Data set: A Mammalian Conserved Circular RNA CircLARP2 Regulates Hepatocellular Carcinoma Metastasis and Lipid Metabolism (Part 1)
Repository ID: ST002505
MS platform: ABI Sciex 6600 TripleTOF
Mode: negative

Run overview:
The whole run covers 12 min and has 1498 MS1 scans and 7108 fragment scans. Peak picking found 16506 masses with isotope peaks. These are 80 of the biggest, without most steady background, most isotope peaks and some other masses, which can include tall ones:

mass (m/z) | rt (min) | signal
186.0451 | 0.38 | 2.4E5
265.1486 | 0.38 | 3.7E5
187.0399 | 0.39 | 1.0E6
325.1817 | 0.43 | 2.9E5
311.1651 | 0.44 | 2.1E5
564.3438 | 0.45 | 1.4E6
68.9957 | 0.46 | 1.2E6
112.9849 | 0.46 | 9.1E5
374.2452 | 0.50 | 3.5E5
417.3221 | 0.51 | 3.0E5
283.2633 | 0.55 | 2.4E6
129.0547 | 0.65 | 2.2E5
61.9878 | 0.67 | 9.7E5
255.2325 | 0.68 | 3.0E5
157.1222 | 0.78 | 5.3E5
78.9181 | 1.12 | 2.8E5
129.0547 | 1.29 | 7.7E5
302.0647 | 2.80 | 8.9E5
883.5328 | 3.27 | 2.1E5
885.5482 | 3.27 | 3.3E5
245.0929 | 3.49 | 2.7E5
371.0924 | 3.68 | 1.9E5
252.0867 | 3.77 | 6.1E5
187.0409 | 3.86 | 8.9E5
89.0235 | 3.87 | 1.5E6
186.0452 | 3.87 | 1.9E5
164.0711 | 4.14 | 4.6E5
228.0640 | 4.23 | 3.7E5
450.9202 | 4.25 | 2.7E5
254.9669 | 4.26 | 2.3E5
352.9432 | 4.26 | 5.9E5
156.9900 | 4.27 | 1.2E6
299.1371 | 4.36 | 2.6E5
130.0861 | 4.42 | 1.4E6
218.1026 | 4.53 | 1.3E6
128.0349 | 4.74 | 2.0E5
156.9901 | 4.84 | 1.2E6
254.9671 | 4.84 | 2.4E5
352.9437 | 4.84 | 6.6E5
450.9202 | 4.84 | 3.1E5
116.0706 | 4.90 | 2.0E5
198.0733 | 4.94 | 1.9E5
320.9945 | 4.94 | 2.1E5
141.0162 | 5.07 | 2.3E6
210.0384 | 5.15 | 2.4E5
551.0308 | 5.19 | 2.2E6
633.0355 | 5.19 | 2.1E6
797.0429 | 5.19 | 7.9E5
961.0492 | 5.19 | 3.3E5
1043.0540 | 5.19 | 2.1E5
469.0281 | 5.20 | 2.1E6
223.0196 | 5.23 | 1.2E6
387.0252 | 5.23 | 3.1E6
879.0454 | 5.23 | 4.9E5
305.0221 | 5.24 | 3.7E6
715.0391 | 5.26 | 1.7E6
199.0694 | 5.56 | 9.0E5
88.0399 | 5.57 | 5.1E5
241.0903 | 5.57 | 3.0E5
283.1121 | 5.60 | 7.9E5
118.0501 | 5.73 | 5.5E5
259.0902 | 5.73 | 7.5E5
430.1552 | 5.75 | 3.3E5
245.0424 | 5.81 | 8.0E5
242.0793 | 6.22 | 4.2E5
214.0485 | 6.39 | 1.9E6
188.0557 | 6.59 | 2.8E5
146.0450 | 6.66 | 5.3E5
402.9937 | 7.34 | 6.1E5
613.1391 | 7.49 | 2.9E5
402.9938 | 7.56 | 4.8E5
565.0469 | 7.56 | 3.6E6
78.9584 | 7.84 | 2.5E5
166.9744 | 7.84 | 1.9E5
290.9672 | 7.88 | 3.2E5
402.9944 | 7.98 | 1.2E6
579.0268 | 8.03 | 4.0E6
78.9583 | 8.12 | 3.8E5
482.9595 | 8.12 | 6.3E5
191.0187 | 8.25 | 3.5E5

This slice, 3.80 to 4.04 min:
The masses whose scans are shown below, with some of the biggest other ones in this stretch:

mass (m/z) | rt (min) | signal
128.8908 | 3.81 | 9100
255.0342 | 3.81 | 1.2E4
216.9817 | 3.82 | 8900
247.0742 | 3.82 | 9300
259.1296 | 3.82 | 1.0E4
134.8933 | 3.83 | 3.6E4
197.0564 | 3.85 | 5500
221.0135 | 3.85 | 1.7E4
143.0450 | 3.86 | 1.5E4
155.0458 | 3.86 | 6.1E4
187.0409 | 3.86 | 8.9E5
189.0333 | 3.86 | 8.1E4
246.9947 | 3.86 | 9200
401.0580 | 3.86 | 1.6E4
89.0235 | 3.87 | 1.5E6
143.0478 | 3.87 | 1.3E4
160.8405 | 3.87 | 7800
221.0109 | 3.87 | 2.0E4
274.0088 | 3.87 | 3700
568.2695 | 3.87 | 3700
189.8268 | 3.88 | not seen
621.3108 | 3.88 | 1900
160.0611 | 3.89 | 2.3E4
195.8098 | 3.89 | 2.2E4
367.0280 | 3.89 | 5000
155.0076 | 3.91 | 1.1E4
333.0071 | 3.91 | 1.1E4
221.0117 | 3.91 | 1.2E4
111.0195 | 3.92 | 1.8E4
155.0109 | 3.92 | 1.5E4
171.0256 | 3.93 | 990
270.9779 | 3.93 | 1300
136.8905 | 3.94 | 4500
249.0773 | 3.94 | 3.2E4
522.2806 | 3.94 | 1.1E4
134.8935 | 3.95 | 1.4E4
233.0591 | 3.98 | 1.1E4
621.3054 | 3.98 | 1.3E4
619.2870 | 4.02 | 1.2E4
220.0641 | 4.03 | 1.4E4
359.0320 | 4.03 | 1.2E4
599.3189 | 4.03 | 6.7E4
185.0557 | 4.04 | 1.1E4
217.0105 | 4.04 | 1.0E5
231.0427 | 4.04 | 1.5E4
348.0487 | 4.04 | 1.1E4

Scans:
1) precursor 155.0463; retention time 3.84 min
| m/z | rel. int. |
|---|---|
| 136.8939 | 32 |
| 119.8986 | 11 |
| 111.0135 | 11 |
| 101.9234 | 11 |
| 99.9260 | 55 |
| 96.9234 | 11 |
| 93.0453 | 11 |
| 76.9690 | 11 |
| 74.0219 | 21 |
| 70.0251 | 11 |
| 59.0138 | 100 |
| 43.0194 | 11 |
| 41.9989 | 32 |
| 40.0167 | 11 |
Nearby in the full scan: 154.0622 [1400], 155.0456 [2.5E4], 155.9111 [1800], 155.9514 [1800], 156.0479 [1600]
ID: The ion is C6H7N2O3-. Much of the strong signal is not assigned to this ion.

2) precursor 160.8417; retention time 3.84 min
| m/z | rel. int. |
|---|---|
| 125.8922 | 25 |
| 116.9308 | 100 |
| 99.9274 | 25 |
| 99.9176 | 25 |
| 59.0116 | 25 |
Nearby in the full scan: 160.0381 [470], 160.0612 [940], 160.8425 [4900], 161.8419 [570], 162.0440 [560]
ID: Reads as inorganic or metal-containing ion.

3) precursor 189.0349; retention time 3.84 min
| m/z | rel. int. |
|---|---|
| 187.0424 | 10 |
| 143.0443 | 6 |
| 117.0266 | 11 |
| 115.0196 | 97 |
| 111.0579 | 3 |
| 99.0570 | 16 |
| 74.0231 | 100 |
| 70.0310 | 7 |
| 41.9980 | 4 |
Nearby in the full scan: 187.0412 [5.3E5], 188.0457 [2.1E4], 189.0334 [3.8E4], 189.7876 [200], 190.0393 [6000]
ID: Small ions: 99.0570 C4H7N2O-, 70.0310 C3H4NO-.

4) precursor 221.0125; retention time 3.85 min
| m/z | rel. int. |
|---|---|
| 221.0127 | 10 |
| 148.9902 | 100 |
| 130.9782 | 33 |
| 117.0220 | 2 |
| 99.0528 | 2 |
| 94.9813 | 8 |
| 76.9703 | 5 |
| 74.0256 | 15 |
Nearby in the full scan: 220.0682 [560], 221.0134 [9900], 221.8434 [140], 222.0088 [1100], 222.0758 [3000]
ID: Reads as metal adduct ion.

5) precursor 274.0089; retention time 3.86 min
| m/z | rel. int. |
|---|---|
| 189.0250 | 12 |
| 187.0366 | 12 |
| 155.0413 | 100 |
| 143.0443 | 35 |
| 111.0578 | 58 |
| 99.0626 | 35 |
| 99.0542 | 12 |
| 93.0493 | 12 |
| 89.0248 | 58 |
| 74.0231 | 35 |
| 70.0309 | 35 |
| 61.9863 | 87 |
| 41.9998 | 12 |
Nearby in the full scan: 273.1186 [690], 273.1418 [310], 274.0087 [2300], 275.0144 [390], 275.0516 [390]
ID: Small ions: 70.0309 C3H4NO-.

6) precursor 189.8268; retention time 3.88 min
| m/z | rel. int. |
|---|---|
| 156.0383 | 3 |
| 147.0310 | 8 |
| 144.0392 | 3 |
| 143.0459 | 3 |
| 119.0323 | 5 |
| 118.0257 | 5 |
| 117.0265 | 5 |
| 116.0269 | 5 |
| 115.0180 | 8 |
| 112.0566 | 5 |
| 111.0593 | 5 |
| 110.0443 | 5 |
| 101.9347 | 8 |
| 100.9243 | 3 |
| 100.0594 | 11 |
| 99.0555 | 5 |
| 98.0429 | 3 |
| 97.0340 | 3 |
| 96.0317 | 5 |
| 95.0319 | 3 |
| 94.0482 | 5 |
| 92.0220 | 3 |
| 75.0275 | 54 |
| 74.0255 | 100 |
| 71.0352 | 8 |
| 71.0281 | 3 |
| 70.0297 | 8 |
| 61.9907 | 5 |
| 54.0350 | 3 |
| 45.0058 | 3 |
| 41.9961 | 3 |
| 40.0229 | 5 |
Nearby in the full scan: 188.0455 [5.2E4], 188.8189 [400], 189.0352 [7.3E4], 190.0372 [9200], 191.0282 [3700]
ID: Not annotated.

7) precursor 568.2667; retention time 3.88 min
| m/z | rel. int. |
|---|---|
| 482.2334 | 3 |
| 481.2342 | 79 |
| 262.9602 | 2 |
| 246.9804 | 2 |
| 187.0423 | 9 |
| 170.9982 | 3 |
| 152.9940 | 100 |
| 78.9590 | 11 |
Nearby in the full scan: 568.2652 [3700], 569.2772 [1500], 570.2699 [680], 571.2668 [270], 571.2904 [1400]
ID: Tentatively the lipid LPS 22:6 (C28H44NO9P, [M-H]-). Much of the strong signal is not assigned to this ion.

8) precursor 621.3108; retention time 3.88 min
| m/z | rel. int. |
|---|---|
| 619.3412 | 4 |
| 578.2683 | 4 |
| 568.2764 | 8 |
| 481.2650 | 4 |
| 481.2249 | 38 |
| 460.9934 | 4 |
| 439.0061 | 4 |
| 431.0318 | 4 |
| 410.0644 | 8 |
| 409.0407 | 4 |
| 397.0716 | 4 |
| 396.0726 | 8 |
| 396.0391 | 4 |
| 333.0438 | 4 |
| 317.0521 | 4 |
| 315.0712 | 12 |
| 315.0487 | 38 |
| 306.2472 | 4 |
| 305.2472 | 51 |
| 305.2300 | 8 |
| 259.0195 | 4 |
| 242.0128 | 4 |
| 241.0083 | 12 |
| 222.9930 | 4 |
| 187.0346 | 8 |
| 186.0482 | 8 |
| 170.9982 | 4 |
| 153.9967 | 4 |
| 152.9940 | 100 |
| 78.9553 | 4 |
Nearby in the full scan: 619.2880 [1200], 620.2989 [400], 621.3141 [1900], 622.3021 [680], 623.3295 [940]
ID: The ion is C29H50O12P-. This scan alone may not settle the call.

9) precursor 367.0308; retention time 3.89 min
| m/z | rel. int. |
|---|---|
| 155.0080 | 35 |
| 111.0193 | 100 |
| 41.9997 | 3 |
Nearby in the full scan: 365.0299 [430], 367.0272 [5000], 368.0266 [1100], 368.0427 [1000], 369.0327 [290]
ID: Small ions: 111.0193 C4H3N2O2-. Ranked ion formulas (unconfirmed): C9H12N4O10P- 0.09.

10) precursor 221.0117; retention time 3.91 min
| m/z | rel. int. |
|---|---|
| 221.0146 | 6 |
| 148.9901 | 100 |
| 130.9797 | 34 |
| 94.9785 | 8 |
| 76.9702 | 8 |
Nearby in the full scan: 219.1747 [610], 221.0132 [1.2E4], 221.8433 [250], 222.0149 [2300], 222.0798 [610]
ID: Reads as metal adduct ion.

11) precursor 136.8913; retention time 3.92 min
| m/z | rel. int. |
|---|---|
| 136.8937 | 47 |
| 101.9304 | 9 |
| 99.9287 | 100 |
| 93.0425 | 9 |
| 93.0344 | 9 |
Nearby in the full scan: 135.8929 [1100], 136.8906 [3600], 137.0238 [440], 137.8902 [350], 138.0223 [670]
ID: Reads as inorganic or metal-containing ion. This scan alone may not settle the call.

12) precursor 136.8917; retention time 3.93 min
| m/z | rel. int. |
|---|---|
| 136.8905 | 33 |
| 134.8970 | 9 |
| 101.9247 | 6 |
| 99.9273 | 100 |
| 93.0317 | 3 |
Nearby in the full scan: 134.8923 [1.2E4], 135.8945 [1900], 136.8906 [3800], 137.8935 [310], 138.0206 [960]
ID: Reads as inorganic or metal-containing ion.

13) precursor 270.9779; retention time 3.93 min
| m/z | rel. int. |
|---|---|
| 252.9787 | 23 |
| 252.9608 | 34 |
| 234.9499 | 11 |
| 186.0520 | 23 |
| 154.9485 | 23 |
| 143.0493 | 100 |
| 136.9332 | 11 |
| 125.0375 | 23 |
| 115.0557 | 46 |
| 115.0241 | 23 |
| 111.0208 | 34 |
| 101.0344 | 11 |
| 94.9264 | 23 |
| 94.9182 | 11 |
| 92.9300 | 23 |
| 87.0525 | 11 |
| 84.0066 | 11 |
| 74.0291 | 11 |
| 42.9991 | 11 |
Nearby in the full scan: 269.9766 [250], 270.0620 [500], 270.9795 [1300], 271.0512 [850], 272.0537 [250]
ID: No annotation.

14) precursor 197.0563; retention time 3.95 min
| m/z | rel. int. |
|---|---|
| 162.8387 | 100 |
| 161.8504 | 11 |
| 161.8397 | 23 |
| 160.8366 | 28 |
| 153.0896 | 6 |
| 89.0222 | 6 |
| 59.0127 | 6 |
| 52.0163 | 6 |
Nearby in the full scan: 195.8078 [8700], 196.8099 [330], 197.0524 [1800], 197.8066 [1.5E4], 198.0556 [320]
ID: Ion formula probably C8H9N2O4-. This scan alone may not settle the call. Much of the strong signal is not assigned to this ion.

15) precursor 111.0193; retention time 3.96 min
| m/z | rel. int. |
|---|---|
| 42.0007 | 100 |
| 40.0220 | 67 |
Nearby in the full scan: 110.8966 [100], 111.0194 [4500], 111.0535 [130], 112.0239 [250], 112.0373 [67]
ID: Ion formula probably C4H3N2O2-. Much of the strong signal is not assigned to this ion.

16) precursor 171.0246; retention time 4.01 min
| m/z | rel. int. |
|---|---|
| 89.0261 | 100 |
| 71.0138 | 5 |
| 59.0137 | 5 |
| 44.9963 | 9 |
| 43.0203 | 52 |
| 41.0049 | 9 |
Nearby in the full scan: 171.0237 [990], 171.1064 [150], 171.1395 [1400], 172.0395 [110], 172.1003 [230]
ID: Ion formula probably C6H7N2O2S-. This ion alone may not settle the call. The spectrum may be mixed.
Peak formulas, by exact mass: 43.0203 C2H3O-; 59.0137 C2H3O2-; 71.0138 C3H3O2-

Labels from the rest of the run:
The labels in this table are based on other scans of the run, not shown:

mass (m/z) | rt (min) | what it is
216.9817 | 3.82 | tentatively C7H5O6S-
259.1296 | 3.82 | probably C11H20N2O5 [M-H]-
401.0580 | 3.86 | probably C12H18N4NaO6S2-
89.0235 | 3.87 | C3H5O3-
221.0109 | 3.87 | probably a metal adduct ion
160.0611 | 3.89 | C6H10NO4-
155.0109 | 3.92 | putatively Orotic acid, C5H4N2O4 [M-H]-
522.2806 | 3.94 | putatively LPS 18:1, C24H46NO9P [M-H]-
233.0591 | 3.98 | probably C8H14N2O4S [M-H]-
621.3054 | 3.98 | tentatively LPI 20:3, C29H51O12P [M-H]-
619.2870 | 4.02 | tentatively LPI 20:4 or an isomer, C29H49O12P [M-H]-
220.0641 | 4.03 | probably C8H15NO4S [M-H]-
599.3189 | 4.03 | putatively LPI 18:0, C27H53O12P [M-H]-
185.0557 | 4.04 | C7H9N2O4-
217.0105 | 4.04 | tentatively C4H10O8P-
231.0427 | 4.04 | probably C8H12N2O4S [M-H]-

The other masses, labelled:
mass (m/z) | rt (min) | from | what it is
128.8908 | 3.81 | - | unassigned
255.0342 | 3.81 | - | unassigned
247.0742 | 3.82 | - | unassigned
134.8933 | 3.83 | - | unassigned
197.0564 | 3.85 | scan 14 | tentatively C8H9N2O4- (the spectrum may be mixed)
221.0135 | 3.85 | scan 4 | probably a metal adduct ion
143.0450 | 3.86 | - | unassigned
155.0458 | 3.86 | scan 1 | probably C6H7N2O3- (the spectrum may be mixed)
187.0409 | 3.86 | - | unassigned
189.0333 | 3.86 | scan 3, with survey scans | probably an isotope peak of 187.0409
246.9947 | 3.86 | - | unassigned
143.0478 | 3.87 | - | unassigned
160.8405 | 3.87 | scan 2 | probably an inorganic or metal-containing ion
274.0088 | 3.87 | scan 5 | unassigned
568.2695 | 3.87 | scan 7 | tentatively LPS 22:6, C28H44NO9P [M-H]- (the spectrum may be mixed)
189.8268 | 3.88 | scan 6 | unassigned
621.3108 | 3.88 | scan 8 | probably C29H50O12P-
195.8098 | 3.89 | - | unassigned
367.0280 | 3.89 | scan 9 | unassigned
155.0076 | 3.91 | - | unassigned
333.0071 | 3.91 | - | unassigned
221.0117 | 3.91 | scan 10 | probably a metal adduct ion
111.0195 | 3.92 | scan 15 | tentatively C4H3N2O2- (the spectrum may be mixed)
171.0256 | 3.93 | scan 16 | tentatively C6H7N2O2S- (the spectrum may be mixed)
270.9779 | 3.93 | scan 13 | unassigned
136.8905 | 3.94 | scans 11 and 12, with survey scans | probably an isotope peak of 134.8935
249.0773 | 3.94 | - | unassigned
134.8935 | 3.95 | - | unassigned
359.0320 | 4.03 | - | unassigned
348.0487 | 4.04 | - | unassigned